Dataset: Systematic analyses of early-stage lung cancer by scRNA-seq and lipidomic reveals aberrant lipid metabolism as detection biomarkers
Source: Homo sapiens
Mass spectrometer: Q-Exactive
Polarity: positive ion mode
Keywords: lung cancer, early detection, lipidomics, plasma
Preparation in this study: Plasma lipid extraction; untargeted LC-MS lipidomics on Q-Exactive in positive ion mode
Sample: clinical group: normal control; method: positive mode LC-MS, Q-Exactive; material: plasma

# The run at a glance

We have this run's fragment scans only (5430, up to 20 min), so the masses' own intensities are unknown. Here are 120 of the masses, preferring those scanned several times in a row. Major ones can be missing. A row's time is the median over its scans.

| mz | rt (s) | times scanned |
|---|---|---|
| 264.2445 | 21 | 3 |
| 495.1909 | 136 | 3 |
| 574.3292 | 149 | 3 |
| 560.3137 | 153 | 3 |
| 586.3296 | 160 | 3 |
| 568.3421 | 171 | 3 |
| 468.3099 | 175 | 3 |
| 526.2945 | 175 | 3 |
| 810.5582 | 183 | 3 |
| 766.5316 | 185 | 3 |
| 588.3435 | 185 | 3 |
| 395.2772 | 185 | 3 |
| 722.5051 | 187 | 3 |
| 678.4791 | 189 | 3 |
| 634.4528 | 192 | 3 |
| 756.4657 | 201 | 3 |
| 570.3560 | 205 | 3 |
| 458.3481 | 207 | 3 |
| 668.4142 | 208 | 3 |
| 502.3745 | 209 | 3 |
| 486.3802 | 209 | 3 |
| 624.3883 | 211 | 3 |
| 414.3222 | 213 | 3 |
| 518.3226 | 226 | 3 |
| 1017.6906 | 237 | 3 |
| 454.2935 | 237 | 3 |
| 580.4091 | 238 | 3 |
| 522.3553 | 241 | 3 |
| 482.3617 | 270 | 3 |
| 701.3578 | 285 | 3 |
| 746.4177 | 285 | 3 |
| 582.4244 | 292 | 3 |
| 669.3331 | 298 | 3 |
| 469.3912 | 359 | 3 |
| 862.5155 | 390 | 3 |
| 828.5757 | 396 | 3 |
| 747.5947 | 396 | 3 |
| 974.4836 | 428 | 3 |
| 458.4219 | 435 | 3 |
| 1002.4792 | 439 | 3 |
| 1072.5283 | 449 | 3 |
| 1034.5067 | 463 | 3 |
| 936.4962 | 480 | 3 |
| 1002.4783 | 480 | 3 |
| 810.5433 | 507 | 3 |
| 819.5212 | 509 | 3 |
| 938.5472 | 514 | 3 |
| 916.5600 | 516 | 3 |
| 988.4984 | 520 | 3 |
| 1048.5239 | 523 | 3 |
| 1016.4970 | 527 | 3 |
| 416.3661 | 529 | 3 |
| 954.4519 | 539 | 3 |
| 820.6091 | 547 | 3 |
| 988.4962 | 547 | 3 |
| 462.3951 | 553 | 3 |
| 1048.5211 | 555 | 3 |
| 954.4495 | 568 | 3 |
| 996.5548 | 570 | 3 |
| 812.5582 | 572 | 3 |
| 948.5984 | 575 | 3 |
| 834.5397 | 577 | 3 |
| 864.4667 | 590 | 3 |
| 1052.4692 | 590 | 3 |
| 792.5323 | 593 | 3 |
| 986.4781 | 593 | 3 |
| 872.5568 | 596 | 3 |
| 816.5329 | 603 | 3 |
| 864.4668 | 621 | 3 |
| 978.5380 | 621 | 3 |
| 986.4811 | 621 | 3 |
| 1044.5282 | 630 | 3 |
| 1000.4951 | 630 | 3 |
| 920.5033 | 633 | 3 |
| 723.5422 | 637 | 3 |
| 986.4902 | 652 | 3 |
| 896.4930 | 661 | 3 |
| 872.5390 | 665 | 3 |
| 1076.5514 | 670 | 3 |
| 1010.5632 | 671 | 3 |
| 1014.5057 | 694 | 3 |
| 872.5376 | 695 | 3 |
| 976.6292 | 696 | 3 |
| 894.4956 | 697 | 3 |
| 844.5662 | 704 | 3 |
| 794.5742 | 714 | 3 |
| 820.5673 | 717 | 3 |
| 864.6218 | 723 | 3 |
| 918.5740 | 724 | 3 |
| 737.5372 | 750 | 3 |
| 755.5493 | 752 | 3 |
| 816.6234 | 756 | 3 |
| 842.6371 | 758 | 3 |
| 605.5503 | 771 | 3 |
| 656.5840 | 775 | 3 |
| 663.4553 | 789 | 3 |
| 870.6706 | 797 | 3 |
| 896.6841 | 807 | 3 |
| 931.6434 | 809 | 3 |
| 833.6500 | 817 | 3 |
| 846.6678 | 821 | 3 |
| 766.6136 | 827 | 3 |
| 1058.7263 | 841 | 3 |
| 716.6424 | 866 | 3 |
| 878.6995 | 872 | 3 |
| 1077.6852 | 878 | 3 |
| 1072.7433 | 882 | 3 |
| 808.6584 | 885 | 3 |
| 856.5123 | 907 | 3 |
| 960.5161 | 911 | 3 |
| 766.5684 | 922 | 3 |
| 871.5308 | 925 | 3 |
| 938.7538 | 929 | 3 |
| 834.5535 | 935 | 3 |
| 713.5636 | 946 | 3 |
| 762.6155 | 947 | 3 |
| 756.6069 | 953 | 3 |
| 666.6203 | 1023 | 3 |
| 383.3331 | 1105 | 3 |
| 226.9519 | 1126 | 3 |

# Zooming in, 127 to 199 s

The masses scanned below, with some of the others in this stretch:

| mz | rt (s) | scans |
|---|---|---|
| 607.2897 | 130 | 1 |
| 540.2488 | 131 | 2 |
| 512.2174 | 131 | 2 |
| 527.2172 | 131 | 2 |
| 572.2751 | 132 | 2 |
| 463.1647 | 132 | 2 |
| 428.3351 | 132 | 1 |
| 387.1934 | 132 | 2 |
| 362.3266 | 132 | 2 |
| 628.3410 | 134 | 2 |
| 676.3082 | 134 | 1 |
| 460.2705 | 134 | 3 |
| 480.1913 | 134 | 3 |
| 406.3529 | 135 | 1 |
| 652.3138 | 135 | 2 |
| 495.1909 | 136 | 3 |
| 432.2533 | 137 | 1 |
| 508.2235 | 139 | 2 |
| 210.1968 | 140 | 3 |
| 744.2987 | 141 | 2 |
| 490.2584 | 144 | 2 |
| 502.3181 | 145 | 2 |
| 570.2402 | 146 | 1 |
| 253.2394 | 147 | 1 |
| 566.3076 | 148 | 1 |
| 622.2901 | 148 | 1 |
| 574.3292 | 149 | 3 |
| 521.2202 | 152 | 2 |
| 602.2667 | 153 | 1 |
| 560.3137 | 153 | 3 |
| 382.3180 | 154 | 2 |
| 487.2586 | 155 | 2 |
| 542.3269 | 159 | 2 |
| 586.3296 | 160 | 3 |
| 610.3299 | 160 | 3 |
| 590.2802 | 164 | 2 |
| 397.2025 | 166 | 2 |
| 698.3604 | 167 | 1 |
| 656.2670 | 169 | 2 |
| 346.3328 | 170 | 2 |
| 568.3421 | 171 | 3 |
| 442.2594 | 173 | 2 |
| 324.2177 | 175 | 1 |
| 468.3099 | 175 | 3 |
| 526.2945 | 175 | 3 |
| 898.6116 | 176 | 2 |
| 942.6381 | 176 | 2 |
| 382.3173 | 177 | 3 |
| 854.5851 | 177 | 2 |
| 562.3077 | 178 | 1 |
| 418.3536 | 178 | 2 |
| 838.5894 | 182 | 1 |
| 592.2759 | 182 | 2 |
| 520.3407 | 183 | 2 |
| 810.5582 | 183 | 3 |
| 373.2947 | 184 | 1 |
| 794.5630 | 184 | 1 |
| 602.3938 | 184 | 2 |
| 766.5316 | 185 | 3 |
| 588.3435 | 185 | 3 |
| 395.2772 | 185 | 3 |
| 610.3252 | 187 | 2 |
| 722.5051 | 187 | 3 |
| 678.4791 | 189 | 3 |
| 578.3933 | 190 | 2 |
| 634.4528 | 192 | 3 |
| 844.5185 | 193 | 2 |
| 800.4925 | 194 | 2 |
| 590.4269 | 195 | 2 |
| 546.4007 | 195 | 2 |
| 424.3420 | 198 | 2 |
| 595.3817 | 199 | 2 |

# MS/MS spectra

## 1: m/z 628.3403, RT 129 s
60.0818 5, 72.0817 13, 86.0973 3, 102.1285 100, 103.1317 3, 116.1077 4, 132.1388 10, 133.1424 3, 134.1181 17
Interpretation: Ranked ion formulas (unconfirmed): C35H51NO7P+, score 0.21. Fragments with one fitting formula: 134.1181 C6H16NO2+, 132.1388 C7H18NO+, 102.1285 C6H16N+, 72.0817 C4H10N+, 60.0818 C3H10N+.

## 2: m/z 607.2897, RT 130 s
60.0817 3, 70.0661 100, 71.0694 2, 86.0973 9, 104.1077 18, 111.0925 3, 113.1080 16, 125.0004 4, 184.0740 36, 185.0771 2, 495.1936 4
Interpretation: Fragments with one fitting formula: 113.1080 C6H13N2+, 104.1077 C5H14NO+, 86.0973 C5H12N+, 70.0661 C4H8N+.

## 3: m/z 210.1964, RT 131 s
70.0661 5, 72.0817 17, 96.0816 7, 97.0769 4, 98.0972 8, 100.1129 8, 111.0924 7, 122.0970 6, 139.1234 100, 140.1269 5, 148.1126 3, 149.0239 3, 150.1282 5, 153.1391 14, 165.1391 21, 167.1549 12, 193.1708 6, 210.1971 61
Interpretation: Likely formula C12H23N3 ([M+H]+, ion C12H24N3+).
Annotated peaks: 210.1971 C12H24N3+ (precursor) | 193.1708 C12H21N2+ loss of NH3 | 167.1549 C10H19N2+ loss of C2H5N | 165.1391 C10H17N2+ loss of C2H7N | 153.1391 C9H17N2+ loss of C3H7N | 150.1282 C10H16N+ loss of C2H8N2 | 139.1234 C8H15N2+ loss of C4H9N | 122.0970 C8H12N+ loss of C4H12N2 | 111.0924 C6H11N2+ loss of C6H13N | 100.1129 C6H14N+ | 98.0972 C6H12N+ | 97.0769 C5H9N2+ | 96.0816 C6H10N+ | 72.0817 C4H10N+ | 70.0661 C4H8N+

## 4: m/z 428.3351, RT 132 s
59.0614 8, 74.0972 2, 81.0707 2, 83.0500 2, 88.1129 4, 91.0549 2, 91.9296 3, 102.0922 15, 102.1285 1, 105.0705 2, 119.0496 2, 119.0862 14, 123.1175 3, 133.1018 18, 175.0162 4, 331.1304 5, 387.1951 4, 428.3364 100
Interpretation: [M+Na]+ of C22H47NO5; a weak lead is CCCCCCCCCCCCN(CCOCCO)CCOCCOCCO or something close to it. Likely class: Organonitrogen compounds. This ion alone may not settle the call.
Annotated peaks: 428.3364 C22H47NNaO5+ (precursor) | 133.1018 C10H13+ | 123.1175 C9H15+ | 119.0862 C9H11+ | 119.0496 C8H7O+ | 105.0705 C8H9+ | 102.1285 C6H16N+ | 102.0922 C5H12NO+ | 91.0549 C7H7+ | 88.1129 C5H14N+ | 83.0500 C5H7O+ | 81.0707 C6H9+ | 74.0972 C4H12N+

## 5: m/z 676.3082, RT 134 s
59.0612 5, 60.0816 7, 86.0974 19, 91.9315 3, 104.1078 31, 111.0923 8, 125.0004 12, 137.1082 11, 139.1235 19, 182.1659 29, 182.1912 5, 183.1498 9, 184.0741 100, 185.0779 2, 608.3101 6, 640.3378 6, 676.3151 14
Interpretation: Fragments with one fitting formula: 137.1082 C8H13N2+, 111.0923 C6H11N2+, 104.1078 C5H14NO+, 86.0974 C5H12N+, 60.0816 C3H10N+, 59.0612 C2H7N2+.

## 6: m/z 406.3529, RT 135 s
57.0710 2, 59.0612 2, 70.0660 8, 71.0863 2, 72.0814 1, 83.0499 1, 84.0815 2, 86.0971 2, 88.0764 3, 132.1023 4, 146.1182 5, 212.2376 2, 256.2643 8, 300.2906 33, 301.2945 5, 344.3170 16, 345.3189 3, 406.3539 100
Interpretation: Elutes with scan 4, and together they fit one molecule, C22H47NO5, as [M+Na]+ there and [M+H]+ here. The ion is then C22H48NO5+.
Annotated peaks: 406.3539 C22H48NO5+ (precursor) | 344.3170 C20H42NO3+ loss of C2H6O2 | 300.2906 C18H38NO2+ | 256.2643 C16H34NO+ | 212.2376 C14H30N+ | 146.1182 C7H16NO2+ | 132.1023 C6H14NO2+ | 88.0764 C4H10NO+ | 86.0971 C5H12N+ | 84.0815 C5H10N+ | 83.0499 C5H7O+ | 72.0814 C4H10N+ | 71.0863 C5H11+ | 70.0660 C4H8N+ | 57.0710 C4H9+

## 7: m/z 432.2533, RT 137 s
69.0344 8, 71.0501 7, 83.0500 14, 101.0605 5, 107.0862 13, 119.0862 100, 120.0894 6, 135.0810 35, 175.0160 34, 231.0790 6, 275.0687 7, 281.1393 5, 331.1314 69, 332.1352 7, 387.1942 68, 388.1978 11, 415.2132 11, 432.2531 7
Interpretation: Ranked ion formulas (unconfirmed): C21H39NO6P+, score 0.10. Fragments with one fitting formula: 119.0862 C9H11+, 107.0862 C8H11+.

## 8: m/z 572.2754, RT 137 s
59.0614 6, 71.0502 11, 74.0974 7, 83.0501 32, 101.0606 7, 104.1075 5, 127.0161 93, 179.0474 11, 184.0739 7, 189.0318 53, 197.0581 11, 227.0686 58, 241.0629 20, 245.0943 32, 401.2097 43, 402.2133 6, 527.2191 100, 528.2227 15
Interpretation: Precursor loses C2H7N to 527.2191. Fragments with one fitting formula: 104.1075 C5H14NO+, 74.0974 C4H12N+, 59.0614 C2H7N2+.

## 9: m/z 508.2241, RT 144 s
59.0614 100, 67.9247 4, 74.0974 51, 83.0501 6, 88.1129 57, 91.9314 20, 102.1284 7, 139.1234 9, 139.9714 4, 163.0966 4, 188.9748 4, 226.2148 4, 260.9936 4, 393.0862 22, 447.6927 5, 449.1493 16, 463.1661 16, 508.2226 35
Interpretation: Precursor loses C2H7N to 463.1661. Fragments with one fitting formula: 102.1284 C6H16N+, 88.1129 C5H14N+, 74.0974 C4H12N+, 59.0614 C2H7N2+.

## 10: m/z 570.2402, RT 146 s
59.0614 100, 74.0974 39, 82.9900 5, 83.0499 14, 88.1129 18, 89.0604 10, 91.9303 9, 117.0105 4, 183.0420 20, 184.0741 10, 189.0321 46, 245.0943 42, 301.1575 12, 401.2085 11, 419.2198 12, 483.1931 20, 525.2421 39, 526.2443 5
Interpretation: Fragments with one fitting formula: 89.0604 C4H9O2+, 88.1129 C5H14N+, 74.0974 C4H12N+, 59.0614 C2H7N2+.

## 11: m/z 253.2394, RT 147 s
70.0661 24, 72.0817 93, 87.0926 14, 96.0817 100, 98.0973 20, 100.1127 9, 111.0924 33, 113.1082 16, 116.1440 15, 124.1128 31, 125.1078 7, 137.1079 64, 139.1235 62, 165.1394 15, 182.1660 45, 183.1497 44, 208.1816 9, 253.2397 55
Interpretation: Best ion formula, uncertain: C14H29N4+. This ion alone may not settle the call.
Annotated peaks: 253.2397 C14H29N4+ (precursor) | 208.1816 C12H22N3+ loss of C2H7N | 182.1660 C10H20N3+ loss of C4H9N | 165.1394 C10H17N2+ loss of C4H12N2 | 139.1235 C8H15N2+ | 137.1079 C8H13N2+ | 125.1078 C7H13N2+ | 124.1128 C8H14N+ | 116.1440 C7H18N+ | 113.1082 C6H13N2+ | 111.0924 C6H11N2+ | 100.1127 C6H14N+ | 98.0973 C6H12N+ | 96.0817 C6H10N+ | 87.0926 C4H11N2+ | 72.0817 C4H10N+ | 70.0661 C4H8N+

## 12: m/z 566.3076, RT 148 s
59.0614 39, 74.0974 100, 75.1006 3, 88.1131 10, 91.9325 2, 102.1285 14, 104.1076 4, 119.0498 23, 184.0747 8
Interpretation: Fragments with one fitting formula: 102.1285 C6H16N+, 88.1131 C5H14N+, 74.0974 C4H12N+, 59.0614 C2H7N2+.

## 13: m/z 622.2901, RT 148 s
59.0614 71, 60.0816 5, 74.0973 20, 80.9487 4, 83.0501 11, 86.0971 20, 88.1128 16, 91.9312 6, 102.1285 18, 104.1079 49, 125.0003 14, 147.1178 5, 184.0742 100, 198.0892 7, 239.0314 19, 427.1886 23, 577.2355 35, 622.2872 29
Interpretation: Precursor loses C2H7N to 577.2355. Fragments with one fitting formula: 104.1079 C5H14NO+, 102.1285 C6H16N+, 88.1128 C5H14N+, 86.0971 C5H12N+, 74.0973 C4H12N+, 60.0816 C3H10N+, 59.0614 C2H7N2+.

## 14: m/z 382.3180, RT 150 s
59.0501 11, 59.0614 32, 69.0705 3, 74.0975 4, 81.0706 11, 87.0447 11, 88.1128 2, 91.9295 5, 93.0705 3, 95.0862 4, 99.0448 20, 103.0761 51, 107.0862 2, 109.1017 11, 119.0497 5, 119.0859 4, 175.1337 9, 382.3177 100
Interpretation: Ranked ion formulas (unconfirmed): C20H40N5O2+, score 0.11. Fragments with one fitting formula: 109.1017 C8H13+, 95.0862 C7H11+, 93.0705 C7H9+, 87.0447 C4H7O2+, 81.0706 C6H9+, 74.0975 C4H12N+, 59.0614 C2H7N2+, 59.0501 C3H7O+.

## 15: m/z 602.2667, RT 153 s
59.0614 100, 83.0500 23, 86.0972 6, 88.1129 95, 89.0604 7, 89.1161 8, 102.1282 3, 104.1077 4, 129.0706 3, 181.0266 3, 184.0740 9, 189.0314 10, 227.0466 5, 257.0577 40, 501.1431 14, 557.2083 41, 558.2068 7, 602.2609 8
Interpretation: Fragments with one fitting formula: 89.0604 C4H9O2+, 88.1129 C5H14N+, 86.0972 C5H12N+, 59.0614 C2H7N2+.

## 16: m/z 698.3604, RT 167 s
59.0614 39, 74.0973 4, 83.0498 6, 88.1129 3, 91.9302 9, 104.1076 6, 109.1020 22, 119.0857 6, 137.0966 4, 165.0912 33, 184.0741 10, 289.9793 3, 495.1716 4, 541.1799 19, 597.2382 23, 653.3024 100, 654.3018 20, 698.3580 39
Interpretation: Precursor loses C2H7N to 653.3024. Fragments with one fitting formula: 109.1020 C8H13+, 104.1076 C5H14NO+, 59.0614 C2H7N2+.

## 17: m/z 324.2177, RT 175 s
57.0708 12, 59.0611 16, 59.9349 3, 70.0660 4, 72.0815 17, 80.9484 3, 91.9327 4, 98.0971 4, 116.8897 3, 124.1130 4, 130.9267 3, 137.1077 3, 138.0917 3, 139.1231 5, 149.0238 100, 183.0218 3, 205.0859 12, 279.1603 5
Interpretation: Likely formula C18H26O4 ([M+NH4]+, ion C18H30NO4+).
Annotated peaks: 279.1603 C16H23O4+ loss of C2H7N | 149.0238 C8H5O3+ | 57.0708 C4H9+
Structure candidates for C18H26O4 [M+NH4]+, most likely first: 1-O-butyl 2-O-hexyl benzene-1,2-dicarboxylate, CCCCCCOC(=O)c1ccccc1C(=O)OCCCC: 0.12 | not listed: 0.88

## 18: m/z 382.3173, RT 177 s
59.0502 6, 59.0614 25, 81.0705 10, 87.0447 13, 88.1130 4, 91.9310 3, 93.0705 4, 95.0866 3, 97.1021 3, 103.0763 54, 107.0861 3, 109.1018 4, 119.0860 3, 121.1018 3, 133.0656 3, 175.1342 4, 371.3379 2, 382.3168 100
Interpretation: Ranked ion formulas (unconfirmed): C20H40N5O2+, score 0.08. Fragments with one fitting formula: 121.1018 C9H13+, 119.0860 C9H11+, 109.1018 C8H13+, 97.1021 C7H13+, 95.0866 C7H11+, 93.0705 C7H9+, 88.1130 C5H14N+, 87.0447 C4H7O2+, 81.0705 C6H9+, 59.0614 C2H7N2+, 59.0502 C3H7O+.

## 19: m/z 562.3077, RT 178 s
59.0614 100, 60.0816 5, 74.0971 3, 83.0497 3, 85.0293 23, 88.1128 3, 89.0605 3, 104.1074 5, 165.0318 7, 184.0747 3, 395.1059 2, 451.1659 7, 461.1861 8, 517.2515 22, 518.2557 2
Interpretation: Precursor loses C2H7N to 517.2515. Fragments with one fitting formula: 104.1074 C5H14NO+, 85.0293 C4H5O2+, 60.0816 C3H10N+, 59.0614 C2H7N2+.

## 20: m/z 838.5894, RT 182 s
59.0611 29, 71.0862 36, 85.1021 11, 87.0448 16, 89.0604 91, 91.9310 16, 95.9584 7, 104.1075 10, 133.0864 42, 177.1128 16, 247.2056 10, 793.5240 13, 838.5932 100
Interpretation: Fragments with one fitting formula: 104.1075 C5H14NO+, 89.0604 C4H9O2+, 87.0448 C4H7O2+, 85.1021 C6H13+, 71.0862 C5H11+, 59.0611 C2H7N2+.

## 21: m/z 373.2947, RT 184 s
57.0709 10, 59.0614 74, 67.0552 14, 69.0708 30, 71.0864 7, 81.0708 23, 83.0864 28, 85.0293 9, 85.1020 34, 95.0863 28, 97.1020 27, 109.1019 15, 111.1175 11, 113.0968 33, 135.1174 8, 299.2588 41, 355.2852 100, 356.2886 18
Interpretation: Tentatively the lipid MG 18:1;O (C21H40O5, [M+H]+).
Annotated peaks: 355.2852 C21H39O4+ loss of H2O | 299.2588 C18H35O3+ loss of C3H6O2 | 135.1174 C10H15+ | 113.0968 C7H13O+ | 111.1175 C8H15+ | 109.1019 C8H13+ | 97.1020 C7H13+ | 95.0863 C7H11+ | 85.1020 C6H13+ | 85.0293 C4H5O2+ | 83.0864 C6H11+ | 81.0708 C6H9+ | 71.0864 C5H11+ | 69.0708 C5H9+ | 67.0552 C5H7+ | 57.0709 C4H9+

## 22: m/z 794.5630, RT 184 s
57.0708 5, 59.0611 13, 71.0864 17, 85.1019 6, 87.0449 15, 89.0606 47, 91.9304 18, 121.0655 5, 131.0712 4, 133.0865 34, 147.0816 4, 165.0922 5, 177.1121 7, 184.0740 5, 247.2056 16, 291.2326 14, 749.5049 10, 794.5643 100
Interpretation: Precursor loses C2H7N to 749.5049. Fragments with one fitting formula: 89.0606 C4H9O2+, 87.0449 C4H7O2+, 85.1019 C6H13+, 71.0864 C5H11+, 59.0611 C2H7N2+, 57.0708 C4H9+.

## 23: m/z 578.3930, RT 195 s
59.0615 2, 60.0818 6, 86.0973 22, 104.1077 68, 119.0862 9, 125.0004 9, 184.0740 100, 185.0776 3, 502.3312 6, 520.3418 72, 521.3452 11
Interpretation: Fragments with one fitting formula: 119.0862 C9H11+, 104.1077 C5H14NO+, 86.0973 C5H12N+, 60.0818 C3H10N+.

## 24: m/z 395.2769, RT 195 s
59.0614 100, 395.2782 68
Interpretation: Elutes with scan 21, and together they fit one molecule, C21H40O5, as [M+H]+ there and [M+Na]+ here. That would make the ion C21H40NaO5+.

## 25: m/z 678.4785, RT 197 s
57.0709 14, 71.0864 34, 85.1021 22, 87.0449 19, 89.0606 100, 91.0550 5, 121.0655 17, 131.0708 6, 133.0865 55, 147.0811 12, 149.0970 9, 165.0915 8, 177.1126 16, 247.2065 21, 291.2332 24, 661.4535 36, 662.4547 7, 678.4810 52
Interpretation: Likely formula C35H64O11 ([M+NH4]+, ion C35H68NO11+).
Annotated peaks: 678.4810 C35H68NO11+ (precursor) | 661.4535 C35H65O11+ loss of NH3 | 291.2332 C19H31O2+ | 247.2065 C17H27O+ | 177.1126 C8H17O4+ | 165.0915 C10H13O2+ | 149.0970 C10H13O+ | 147.0811 C10H11O+ | 133.0865 C6H13O3+ | 131.0708 C6H11O3+ | 121.0655 C8H9O+ | 91.0550 C7H7+ | 89.0606 C4H9O2+ | 87.0449 C4H7O2+ | 85.1021 C6H13+ | 71.0864 C5H11+ | 57.0709 C4H9+
Structure candidates for C35H64O11 [M+NH4]+, most likely first: CCCCCCCCCc1ccc(OCCOCCOCCOCCOCCOCCOCCOCCOCCOCCO)cc1: 0.29 | CCCCCCC(C)(C)c1ccc(OCCOCCOCCOCCOCCOCCOCCOCCOCCOCCO)cc1: 0.14 | CC(C)C(C)CC(C)(C)c1ccc(OCCOCCOCCOCCOCCOCCOCCOCCOCCOCCO)cc1: 0.06 | CC(C)CCCCCCc1ccc(OCCOCCOCCOCCOCCOCCOCCOCCOCCOCCO)cc1: 0.03 | not listed: 0.48

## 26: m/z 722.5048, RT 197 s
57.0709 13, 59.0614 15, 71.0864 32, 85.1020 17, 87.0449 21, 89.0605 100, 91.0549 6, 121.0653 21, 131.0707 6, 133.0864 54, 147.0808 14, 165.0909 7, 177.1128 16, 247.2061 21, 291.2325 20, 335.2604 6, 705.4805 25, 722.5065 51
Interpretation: [M+NH4]+ of C37H68O12; a weak lead is CCCCCCCCCc1ccc(OCCOCCOCCOCCOCCOCCOCCOCCOCCOCCOCCO)cc1 or something close to it.
Annotated peaks: 722.5065 C37H72NO12+ (precursor) | 705.4805 C37H69O12+ loss of NH3 | 335.2604 C21H35O3+ | 291.2325 C19H31O2+ | 247.2061 C17H27O+ | 177.1128 C8H17O4+ | 165.0909 C10H13O2+ | 147.0808 C10H11O+ | 133.0864 C6H13O3+ | 131.0707 C6H11O3+ | 121.0653 C8H9O+ | 91.0549 C7H7+ | 89.0605 C4H9O2+ | 87.0449 C4H7O2+ | 85.1020 C6H13+ | 71.0864 C5H11+ | 57.0709 C4H9+
Structure candidates for C37H68O12 [M+NH4]+, most likely first: CCCCCCCCCc1ccc(OCCOCCOCCOCCOCCOCCOCCOCCOCCOCCOCCO)cc1: 0.37 | CCCCCCC(C)(C)c1ccc(OCCOCCOCCOCCOCCOCCOCCOCCOCCOCCOCCO)cc1: 0.11 | CCC(C)CCC(CC)c1ccc(OCCOCCOCCOCCOCCOCCOCCOCCOCCOCCOCCO)cc1: 0.06 | not listed: 0.46

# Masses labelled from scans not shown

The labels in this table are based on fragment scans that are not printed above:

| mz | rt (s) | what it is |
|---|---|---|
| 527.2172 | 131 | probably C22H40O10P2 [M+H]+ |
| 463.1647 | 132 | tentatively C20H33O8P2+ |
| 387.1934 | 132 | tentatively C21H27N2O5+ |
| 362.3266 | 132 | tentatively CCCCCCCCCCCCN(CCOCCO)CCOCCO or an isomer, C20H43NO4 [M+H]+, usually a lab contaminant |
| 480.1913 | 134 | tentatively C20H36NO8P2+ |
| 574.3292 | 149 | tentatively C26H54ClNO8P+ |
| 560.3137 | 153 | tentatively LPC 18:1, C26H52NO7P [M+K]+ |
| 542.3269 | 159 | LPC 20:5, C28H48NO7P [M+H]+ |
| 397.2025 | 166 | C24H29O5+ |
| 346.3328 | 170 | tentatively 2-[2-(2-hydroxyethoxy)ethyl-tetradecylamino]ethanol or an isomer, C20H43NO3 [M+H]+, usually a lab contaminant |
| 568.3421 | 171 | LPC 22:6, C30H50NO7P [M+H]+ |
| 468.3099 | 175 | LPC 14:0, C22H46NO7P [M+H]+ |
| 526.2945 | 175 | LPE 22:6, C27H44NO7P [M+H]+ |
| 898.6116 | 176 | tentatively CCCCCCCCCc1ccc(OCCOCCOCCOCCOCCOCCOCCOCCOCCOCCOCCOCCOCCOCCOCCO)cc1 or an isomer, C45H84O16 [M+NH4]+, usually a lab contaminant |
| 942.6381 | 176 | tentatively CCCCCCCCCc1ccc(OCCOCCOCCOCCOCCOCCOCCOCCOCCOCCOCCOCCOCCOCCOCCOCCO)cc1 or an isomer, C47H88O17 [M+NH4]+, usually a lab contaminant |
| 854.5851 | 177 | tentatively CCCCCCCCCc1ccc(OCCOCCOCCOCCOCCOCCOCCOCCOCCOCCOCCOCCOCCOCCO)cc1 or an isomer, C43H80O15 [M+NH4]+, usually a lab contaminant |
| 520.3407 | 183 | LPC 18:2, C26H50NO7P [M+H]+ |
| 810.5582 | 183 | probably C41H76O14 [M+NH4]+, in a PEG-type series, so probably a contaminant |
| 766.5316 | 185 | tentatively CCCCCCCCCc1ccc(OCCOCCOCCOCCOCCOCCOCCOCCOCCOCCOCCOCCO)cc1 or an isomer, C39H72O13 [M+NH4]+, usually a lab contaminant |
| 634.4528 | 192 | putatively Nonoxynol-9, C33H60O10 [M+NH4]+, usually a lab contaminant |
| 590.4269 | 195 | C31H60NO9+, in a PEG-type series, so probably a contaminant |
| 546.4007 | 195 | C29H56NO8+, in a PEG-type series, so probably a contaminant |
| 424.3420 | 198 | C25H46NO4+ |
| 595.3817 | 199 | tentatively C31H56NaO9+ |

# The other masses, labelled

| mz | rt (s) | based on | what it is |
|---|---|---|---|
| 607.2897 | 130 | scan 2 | unknown |
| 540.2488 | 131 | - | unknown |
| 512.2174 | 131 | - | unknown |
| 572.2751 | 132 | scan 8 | unknown |
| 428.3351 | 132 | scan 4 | tentatively CCCCCCCCCCCCN(CCOCCO)CCOCCOCCO or an isomer, C22H47NO5 [M+Na]+, usually a lab contaminant |
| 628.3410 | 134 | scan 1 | unknown |
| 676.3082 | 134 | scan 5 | unknown |
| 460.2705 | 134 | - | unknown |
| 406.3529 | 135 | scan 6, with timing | probably [M+H]+ of the molecule that gives 428.3351 (tentatively CCCCCCCCCCCCN(CCOCCO)CCOCCOCCO or an isomer), usually a lab contaminant |
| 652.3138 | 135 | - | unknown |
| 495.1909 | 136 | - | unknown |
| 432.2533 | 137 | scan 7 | unknown |
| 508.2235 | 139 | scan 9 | unknown |
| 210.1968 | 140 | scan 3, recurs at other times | probably C12H23N3 [M+H]+ (perhaps background, or a peak's tail) |
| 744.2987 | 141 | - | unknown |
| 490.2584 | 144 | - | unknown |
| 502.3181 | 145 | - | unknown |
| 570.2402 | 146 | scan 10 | unknown |
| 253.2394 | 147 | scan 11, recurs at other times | tentatively C14H29N4+ (perhaps background, or a peak's tail) |
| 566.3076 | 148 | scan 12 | unknown |
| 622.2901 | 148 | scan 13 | unknown |
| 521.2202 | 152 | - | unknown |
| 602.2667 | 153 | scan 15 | unknown |
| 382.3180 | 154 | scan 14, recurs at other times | unknown (perhaps background, or a peak's tail) |
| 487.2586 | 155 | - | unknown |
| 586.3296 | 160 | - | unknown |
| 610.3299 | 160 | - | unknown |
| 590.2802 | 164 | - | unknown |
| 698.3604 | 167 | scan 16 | unknown |
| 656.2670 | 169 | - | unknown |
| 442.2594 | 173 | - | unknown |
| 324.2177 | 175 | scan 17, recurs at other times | probably C18H26O4 [M+NH4]+ (perhaps background, or a peak's tail) |
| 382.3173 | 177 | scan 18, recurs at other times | unknown (perhaps background, or a peak's tail) |
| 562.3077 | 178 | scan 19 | unknown |
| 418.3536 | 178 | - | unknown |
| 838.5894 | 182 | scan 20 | unknown |
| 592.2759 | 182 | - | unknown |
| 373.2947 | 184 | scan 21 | tentatively MG 18:1;O, C21H40O5 [M+H]+ |
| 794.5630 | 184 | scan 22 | unknown |
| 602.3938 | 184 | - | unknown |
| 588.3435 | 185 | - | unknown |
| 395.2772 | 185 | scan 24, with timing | probably [M+Na]+ of the molecule that gives 373.2947 (tentatively MG 18:1;O) |
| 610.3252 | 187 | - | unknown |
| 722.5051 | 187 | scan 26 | tentatively CCCCCCCCCc1ccc(OCCOCCOCCOCCOCCOCCOCCOCCOCCOCCOCCO)cc1 or an isomer, C37H68O12 [M+NH4]+, usually a lab contaminant |
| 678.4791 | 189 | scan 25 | probably C35H64O11 [M+NH4]+, in a PEG-type series, so probably a contaminant |
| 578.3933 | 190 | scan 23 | unknown |
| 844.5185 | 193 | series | probably a PEG-type polymer or detergent, in a series with steps of C2H4O |
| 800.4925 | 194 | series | probably a PEG-type polymer or detergent, in a series with steps of C2H4O |

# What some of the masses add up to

- At 132 s, 2 masses probably come from one molecule, tentatively CCCCCCCCCCCCN(CCOCCO)CCOCCOCCO or an isomer (C22H47NO5), usually a lab contaminant: 428.3351 [M+Na]+ and 406.3529 [M+H]+.
- At 184 s, 2 masses probably come from one molecule, tentatively MG 18:1;O (C21H40O5): 373.2947 [M+H]+ and 395.2772 [M+Na]+.